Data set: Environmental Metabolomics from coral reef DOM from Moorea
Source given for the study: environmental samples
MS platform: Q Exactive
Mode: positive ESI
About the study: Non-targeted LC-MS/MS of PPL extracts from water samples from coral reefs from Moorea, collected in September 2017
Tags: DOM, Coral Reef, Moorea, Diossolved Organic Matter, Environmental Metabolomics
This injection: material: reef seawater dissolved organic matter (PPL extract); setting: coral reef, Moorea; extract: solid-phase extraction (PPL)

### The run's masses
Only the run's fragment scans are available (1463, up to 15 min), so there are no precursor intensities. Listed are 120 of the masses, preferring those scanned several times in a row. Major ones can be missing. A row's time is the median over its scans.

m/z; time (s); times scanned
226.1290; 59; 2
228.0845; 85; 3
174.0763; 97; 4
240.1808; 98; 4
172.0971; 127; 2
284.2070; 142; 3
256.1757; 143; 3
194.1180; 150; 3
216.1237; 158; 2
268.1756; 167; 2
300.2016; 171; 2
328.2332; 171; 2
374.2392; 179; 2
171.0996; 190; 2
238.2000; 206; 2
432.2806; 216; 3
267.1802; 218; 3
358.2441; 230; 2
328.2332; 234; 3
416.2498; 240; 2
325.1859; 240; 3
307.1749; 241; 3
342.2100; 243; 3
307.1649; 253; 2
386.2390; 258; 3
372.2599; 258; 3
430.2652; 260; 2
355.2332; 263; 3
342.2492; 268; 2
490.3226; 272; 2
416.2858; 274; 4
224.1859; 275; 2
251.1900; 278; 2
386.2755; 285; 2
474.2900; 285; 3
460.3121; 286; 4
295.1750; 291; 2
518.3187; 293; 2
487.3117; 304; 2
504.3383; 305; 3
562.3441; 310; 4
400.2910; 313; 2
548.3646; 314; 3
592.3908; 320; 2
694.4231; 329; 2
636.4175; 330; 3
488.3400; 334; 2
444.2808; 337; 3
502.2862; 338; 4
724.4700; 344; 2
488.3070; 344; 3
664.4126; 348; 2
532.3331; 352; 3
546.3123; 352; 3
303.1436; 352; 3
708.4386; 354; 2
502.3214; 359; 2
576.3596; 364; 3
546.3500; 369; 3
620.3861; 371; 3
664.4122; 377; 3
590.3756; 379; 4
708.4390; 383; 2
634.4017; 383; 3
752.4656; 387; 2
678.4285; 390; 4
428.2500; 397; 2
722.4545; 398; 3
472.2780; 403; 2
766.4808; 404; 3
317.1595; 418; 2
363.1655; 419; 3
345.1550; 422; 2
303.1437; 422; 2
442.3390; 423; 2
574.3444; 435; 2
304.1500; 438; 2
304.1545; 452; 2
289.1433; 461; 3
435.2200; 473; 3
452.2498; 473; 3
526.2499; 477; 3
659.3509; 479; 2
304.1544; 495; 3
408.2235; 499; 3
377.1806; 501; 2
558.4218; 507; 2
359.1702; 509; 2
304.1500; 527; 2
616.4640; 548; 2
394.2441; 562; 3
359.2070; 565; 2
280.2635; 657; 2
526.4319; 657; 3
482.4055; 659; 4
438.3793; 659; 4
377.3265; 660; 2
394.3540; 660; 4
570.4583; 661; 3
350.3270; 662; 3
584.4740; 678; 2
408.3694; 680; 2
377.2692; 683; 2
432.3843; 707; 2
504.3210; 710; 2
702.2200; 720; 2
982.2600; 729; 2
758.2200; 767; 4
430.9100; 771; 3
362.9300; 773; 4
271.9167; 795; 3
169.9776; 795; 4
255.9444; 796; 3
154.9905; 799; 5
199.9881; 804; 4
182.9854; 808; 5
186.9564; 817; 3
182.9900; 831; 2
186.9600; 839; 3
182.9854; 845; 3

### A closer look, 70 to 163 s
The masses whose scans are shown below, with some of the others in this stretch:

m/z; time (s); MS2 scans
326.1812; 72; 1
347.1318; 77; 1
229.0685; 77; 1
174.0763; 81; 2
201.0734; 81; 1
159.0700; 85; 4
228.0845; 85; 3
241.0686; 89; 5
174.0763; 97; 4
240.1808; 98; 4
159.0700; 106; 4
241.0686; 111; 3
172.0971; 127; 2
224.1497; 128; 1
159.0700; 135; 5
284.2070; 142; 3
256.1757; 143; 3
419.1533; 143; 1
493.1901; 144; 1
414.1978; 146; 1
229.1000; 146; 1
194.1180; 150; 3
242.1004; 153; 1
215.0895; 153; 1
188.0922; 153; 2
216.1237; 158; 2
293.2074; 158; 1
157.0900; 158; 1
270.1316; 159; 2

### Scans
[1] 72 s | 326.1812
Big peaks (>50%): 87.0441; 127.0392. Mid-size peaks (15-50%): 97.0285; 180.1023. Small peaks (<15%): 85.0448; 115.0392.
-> By mass alone: 115.0392 C5H7O3+, 97.0285 C5H5O2+, 87.0441 C4H7O2+.

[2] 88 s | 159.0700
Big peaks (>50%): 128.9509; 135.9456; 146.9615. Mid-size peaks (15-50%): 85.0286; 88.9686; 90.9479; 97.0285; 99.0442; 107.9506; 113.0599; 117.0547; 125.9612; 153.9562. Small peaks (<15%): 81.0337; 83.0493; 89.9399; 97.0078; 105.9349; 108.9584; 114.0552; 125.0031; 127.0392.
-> Likely inorganic or metal-containing ion. This scan alone may not settle the call. (p = 0.78)

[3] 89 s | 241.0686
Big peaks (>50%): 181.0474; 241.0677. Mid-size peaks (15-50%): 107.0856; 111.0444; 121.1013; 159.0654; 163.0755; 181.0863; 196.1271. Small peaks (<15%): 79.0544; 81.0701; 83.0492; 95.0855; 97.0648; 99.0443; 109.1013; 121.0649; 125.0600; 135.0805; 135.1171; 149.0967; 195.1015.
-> [M+Na]+ of C9H14O6; best candidate, uncertain: triacetin, CC(=O)OCC(COC(C)=O)OC(C)=O. This scan alone may not settle the call. (p = 0.52).
Ranked candidates for C9H14O6 [M+Na]+:
  triacetin, CC(=O)OCC(COC(C)=O)OC(C)=O (52%)
  dimethyl 3-acetyloxypentanedioate, COC(=O)CC(CC(=O)OC)OC(C)=O (6%)
  none of these (42%)
Peak formulas, by exact mass:
  241.0677 precursor
  181.0474 C7H10NaO4+ (C2H4O2 lost)
  159.0654 C7H11O4+ (C2H3NaO2 lost)
  125.0600 C7H9O2+ (C2H5NaO4 lost)
  121.0649 C8H9O+
  111.0444 C6H7O2+ (C3H7NaO4 lost)
  99.0443 C5H7O2+ (C4H7NaO4 lost)
  97.0648 C6H9O+ (C3H5NaO5 lost)
  95.0855 C7H11+ (C2H3NaO6 lost)
  83.0492 C5H7O+ (C4H7NaO5 lost)
  81.0701 C6H9+ (C3H5NaO6 lost)
  79.0544 C6H7+ (C3H7NaO6 lost)

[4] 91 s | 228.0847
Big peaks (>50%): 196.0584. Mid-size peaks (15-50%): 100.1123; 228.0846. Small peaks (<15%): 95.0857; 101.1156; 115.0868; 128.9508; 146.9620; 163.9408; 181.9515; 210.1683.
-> Ion C8H15NNaO5+, likely [M+Na]+ of C8H15NO5; structure open. (p = 0.73).
Ranked candidates for C8H15NO5 [M+Na]+:
  COC1OC(CO)C(O)C1NC(C)=O (5%)
  N-(4,5-dihydroxy-6-methoxyoxan-3-yl)acetamide, COC1OCC(NC(C)=O)C(O)C1O (5%)
  none of these (90%)
Peak formulas, by exact mass:
  228.0846 precursor
  196.0584 C7H11NNaO4+ (CH4O lost)
  100.1123 C6H14N+ (C2HNaO5 lost)

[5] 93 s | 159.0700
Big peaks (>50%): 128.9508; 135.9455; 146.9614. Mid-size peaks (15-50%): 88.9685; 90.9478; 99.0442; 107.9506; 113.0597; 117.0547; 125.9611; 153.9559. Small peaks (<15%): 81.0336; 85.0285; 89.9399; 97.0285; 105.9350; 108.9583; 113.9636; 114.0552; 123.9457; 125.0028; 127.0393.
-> Likely inorganic or metal-containing ion. This scan alone may not settle the call. (p = 0.78)

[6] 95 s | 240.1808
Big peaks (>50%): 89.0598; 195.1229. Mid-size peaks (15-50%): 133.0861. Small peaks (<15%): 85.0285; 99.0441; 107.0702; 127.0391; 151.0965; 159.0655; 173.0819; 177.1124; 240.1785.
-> [M+NH4]+ of C10H22O5, probably 3,6,9,12-Tetraoxatetradecan-1-ol, CCOCCOCCOCCOCCO. (p = 0.72).
Ranked candidates for C10H22O5 [M+NH4]+:
  3,6,9,12-Tetraoxatetradecan-1-ol, CCOCCOCCOCCOCCO (72%)
  none of these (28%)
Peak formulas, by exact mass:
  240.1785 precursor
  195.1229 C8H19O5+ (C2H7N lost)
  177.1124 C8H17O4+
  151.0965 C6H15O4+ (*OCCOCCOCCO)
  107.0702 C4H11O3+ (*OCCOCCO)
  99.0441 C5H7O2+
  89.0598 C4H9O2+

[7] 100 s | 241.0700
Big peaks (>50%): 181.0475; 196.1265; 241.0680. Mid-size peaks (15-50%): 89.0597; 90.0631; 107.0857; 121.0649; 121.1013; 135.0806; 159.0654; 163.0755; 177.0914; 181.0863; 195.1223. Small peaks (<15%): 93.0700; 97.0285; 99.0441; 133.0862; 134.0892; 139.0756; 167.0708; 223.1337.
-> Ion C9H14NaO6+, likely [M+Na]+ of C9H14O6; structure open.

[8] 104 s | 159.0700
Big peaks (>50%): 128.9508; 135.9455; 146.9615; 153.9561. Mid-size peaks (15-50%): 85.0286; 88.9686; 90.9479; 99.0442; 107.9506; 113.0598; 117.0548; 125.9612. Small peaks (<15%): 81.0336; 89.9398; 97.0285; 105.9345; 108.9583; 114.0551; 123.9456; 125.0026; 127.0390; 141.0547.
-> Likely inorganic or metal-containing ion. This scan alone may not settle the call. (p = 0.78)

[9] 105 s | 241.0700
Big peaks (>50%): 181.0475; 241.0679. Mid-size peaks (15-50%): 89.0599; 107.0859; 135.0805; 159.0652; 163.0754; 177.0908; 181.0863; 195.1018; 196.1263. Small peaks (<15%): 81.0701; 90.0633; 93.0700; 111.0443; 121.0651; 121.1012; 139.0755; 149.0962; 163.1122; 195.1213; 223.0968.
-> Ion C9H14NaO6+, likely [M+Na]+ of C9H14O6; structure open. (p = 0.82).
Peak formulas, by exact mass:
  241.0679 precursor
  181.0475 C7H10NaO4+ (C2H4O2 lost)
  159.0652 C7H11O4+ (C2H3NaO2 lost)
  139.0755 C8H11O2+ (CH3NaO4 lost)
  121.0651 C8H9O+
  111.0443 C6H7O2+ (C3H7NaO4 lost)
  93.0700 C7H9+ (C2H5NaO6 lost)
  89.0599 C4H9O2+ (C5H5NaO4 lost)
  81.0701 C6H9+ (C3H5NaO6 lost)

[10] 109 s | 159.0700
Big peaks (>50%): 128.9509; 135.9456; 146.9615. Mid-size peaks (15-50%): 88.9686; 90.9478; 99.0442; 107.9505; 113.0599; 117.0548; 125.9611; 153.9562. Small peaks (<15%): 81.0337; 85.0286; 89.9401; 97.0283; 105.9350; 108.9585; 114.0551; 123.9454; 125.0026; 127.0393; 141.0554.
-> Likely inorganic or metal-containing ion. This scan alone may not settle the call. (p = 0.78)

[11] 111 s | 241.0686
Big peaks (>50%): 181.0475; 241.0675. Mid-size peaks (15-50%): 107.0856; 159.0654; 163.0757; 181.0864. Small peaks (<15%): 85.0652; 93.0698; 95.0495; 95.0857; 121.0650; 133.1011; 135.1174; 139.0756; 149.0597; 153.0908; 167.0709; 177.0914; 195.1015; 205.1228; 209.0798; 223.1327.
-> Tentatively triacetin, CC(=O)OCC(COC(C)=O)OC(C)=O or a related isomer (C9H14O6, [M+Na]+). (p = 0.61).
Peak formulas, by exact mass:
  241.0675 precursor
  181.0475 C7H10NaO4+ (C2H4O2 lost)
  167.0709 C9H11O3+
  159.0654 C7H11O4+ (C2H3NaO2 lost)
  149.0597 C9H9O2+
  139.0756 C8H11O2+ (CH3NaO4 lost)
  121.0650 C8H9O+
  95.0857 C7H11+ (C2H3NaO6 lost)
  95.0495 C6H7O+ (C3H7NaO5 lost)
  93.0698 C7H9+ (C2H5NaO6 lost)
  85.0652 C5H9O+ (C4H5NaO5 lost)

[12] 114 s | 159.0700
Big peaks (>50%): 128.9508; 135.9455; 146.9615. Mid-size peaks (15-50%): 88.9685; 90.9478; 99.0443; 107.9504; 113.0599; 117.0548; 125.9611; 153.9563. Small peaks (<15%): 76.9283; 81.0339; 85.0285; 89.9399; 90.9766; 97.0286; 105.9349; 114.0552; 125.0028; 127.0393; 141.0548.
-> Likely inorganic or metal-containing ion. This scan alone may not settle the call. (p = 0.78)

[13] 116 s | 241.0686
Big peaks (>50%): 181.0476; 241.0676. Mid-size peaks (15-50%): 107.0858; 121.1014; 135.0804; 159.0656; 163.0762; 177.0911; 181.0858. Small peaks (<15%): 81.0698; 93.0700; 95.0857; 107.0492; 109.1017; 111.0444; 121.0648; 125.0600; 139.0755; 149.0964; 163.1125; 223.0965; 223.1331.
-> [M+Na]+ of C9H14O6; probably triacetin, CC(=O)OCC(COC(C)=O)OC(C)=O or a near isomer. (p = 0.70).
Ranked candidates for C9H14O6 [M+Na]+:
  triacetin, CC(=O)OCC(COC(C)=O)OC(C)=O (16%)
  none of these (84%)
Peak formulas, by exact mass:
  241.0676 precursor
  181.0476 C7H10NaO4+ (C2H4O2 lost)
  159.0656 C7H11O4+ (C2H3NaO2 lost)
  139.0755 C8H11O2+ (CH3NaO4 lost)
  125.0600 C7H9O2+ (C2H5NaO4 lost)
  121.0648 C8H9O+
  111.0444 C6H7O2+ (C3H7NaO4 lost)
  107.0492 C7H7O+
  95.0857 C7H11+ (C2H3NaO6 lost)
  93.0700 C7H9+ (C2H5NaO6 lost)
  81.0698 C6H9+ (C3H5NaO6 lost)

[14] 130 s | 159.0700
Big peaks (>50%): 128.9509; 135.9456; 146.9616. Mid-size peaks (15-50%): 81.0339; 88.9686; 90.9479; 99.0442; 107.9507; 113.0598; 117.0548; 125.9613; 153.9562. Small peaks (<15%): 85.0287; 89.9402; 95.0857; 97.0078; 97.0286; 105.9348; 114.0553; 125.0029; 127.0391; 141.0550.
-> Likely inorganic or metal-containing ion. This scan alone may not settle the call. (p = 0.78)

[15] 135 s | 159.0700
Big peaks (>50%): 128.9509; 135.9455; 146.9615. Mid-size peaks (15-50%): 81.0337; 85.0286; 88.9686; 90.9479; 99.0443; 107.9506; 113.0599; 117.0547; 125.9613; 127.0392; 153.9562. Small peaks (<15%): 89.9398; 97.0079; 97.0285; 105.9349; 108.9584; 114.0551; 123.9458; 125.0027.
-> Likely inorganic or metal-containing ion. This scan alone may not settle the call. (p = 0.78)

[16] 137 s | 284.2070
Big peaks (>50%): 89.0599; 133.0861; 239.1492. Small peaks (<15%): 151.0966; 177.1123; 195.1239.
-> [M+NH4]+ of C12H26O6; best candidate, uncertain: 3,6,9,12,15-Pentaoxaheptadecan-1-ol, CCOCCOCCOCCOCCOCCO. (p = 0.55). Class: Organooxygen compounds.
Ranked candidates for C12H26O6 [M+NH4]+:
  3,6,9,12,15-Pentaoxaheptadecan-1-ol, CCOCCOCCOCCOCCOCCO (55%)
  none of these (45%)
Peak formulas, by exact mass:
  239.1492 C10H23O6+ (C2H7N lost)
  195.1239 C8H19O5+ (C4H11NO lost)
  151.0966 C6H15O4+ (C6H15NO2 lost)
  89.0599 C4H9O2+

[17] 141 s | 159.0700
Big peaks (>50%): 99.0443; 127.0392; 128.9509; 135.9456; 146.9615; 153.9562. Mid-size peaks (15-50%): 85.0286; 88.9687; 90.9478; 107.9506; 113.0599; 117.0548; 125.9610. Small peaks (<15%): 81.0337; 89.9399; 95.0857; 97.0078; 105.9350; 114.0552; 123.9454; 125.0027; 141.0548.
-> Likely inorganic or metal-containing ion. This scan alone may not settle the call. (p = 0.78)

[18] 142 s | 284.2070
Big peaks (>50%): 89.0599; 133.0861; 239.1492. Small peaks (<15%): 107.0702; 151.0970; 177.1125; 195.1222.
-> [M+NH4]+ of C12H26O6; best candidate, uncertain: 3,6,9,12,15-Pentaoxaheptadecan-1-ol, CCOCCOCCOCCOCCOCCO. (p = 0.55).
Ranked candidates for C12H26O6 [M+NH4]+:
  3,6,9,12,15-Pentaoxaheptadecan-1-ol, CCOCCOCCOCCOCCOCCO (55%)
  none of these (45%)
Peak formulas, by exact mass:
  239.1492 C10H23O6+ (C2H7N lost)
  195.1222 C8H19O5+ (C4H11NO lost)
  151.0970 C6H15O4+ (C6H15NO2 lost)
  89.0599 C4H9O2+

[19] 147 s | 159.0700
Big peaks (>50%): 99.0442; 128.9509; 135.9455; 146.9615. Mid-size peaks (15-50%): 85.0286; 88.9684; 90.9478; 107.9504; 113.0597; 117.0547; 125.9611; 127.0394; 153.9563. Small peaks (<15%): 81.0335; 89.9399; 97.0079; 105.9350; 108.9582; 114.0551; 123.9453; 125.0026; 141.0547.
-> Likely inorganic or metal-containing ion. This scan alone may not settle the call. (p = 0.78)

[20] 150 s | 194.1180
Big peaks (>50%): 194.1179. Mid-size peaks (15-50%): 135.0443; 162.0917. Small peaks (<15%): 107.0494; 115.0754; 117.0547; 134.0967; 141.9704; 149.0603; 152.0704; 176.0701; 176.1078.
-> Ion C11H16NO2+, likely [M+H]+ of C11H15NO2; structure open. (p = 0.78).
Peak formulas, by exact mass:
  194.1179 precursor
  176.1078 C11H14NO+ (H2O lost)
  162.0917 C10H12NO+ (CH4O lost)
  149.0603 C9H9O2+ (C2H7N lost)
  135.0443 C8H7O2+ (C3H9N lost)
  134.0967 C9H12N+ (C2H4O2 lost)
  115.0754 C6H11O2+ (C5H5N lost)
  107.0494 C7H7O+ (C4H9NO lost)

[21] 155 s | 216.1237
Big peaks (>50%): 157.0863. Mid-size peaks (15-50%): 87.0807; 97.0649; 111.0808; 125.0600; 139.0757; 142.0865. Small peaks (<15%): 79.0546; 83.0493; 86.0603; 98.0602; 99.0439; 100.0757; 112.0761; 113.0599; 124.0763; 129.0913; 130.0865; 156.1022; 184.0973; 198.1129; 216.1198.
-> The ion is C10H18NO4+. (p = 1.00).
Peak formulas, by exact mass:
  198.1129 C10H16NO3+ (H2O lost)
  157.0863 C8H13O3+ (C2H5NO lost)
  156.1022 C8H14NO2+ (C2H4O2 lost)
  142.0865 C7H12NO2+ (C3H6O2 lost)
  139.0757 C8H11O2+ (C2H7NO2 lost)
  130.0865 C6H12NO2+ (C4H6O2 lost)
  125.0600 C7H9O2+ (C3H9NO2 lost)
  124.0763 C7H10NO+ (C3H8O3 lost)
  113.0599 C6H9O2+ (C4H9NO2 lost)
  112.0761 C6H10NO+ (C4H8O3 lost)
  111.0808 C7H11O+ (C3H7NO3 lost)
  100.0757 C5H10NO+ (C5H8O3 lost)
  98.0602 C5H8NO+ (C5H10O3 lost)
  97.0649 C6H9O+ (C4H9NO3 lost)
  87.0807 C5H11O+ (C5H7NO3 lost)
  86.0603 C4H8NO+ (C6H10O3 lost)
  83.0493 C5H7O+ (C5H11NO3 lost)

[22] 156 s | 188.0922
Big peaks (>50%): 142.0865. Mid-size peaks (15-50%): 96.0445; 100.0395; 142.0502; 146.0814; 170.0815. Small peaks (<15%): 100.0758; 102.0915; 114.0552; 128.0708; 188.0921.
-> Ion C8H14NO4+, likely [M+H]+ of C8H13NO4; structure open. (p = 0.94).
Peak formulas, by exact mass:
  188.0921 precursor
  170.0815 C8H12NO3+ (H2O lost)
  146.0814 C6H12NO3+ (C2H2O lost)
  142.0865 C7H12NO2+ (CH2O2 lost)
  142.0502 C6H8NO3+ (C2H6O lost)
  128.0708 C6H10NO2+ (C2H4O2 lost)
  114.0552 C5H8NO2+ (C3H6O2 lost)
  102.0915 C5H12NO+ (C3H2O3 lost)
  100.0758 C5H10NO+ (C3H4O3 lost)
  100.0395 C4H6NO2+ (C4H8O2 lost)
  96.0445 C5H6NO+ (C3H8O3 lost)

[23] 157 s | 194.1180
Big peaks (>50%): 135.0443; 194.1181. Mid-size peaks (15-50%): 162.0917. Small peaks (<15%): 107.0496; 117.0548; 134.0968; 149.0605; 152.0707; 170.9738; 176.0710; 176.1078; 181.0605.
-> Ion C11H16NO2+, likely [M+H]+ of C11H15NO2; structure open. (p = 0.78).
Peak formulas, by exact mass:
  194.1181 precursor
  176.1078 C11H14NO+ (H2O lost)
  162.0917 C10H12NO+ (CH4O lost)
  135.0443 C8H7O2+ (C3H9N lost)
  134.0968 C9H12N+ (C2H4O2 lost)
  107.0496 C7H7O+ (C4H9NO lost)

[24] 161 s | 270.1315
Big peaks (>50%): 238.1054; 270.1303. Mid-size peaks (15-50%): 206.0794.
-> The ion is C11H21NNaO5+. (p = 0.92).
Peak formulas, by exact mass:
  270.1303 precursor
  238.1054 C10H17NNaO4+ (CH4O lost)

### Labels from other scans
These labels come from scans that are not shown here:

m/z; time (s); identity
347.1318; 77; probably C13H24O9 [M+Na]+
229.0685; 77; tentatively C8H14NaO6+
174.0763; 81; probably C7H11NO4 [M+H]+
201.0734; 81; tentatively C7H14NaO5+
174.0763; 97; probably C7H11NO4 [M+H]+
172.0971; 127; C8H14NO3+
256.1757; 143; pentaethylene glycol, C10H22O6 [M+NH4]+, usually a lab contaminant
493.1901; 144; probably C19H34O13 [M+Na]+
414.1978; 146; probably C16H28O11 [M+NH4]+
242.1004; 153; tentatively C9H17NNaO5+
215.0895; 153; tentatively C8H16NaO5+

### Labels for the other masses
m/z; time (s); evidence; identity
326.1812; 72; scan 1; no label
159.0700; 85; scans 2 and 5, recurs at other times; probably an inorganic or metal-containing ion (perhaps background, or a peak's tail)
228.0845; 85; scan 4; probably C8H15NO5 [M+Na]+
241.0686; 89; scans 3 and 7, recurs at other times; tentatively triacetin, C9H14O6 [M+Na]+ (perhaps background, or a peak's tail)
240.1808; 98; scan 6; likely 3,6,9,12-Tetraoxatetradecan-1-ol, C10H22O5 [M+NH4]+, usually a lab contaminant
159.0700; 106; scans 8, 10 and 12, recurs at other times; probably an inorganic or metal-containing ion (perhaps background, or a peak's tail)
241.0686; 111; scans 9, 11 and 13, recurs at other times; likely triacetin or an isomer, C9H14O6 [M+Na]+ (perhaps background, or a peak's tail)
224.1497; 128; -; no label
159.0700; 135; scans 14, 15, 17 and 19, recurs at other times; probably an inorganic or metal-containing ion (perhaps background, or a peak's tail)
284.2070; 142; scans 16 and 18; tentatively 3,6,9,12,15-Pentaoxaheptadecan-1-ol, C12H26O6 [M+NH4]+, usually a lab contaminant
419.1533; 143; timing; probably [M+Na]+ of the molecule that gives 414.1978 (C16H28O11)
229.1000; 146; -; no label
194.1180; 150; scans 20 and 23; probably C11H15NO2 [M+H]+
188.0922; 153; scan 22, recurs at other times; probably C8H13NO4 [M+H]+ (perhaps background, or a peak's tail)
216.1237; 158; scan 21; C10H18NO4+
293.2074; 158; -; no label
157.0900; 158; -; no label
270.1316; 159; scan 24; C11H21NNaO5+

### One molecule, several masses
- At 146 s, 2 masses probably come from one molecule, C16H28O11: 414.1978 [M+NH4]+ and 419.1533 [M+Na]+.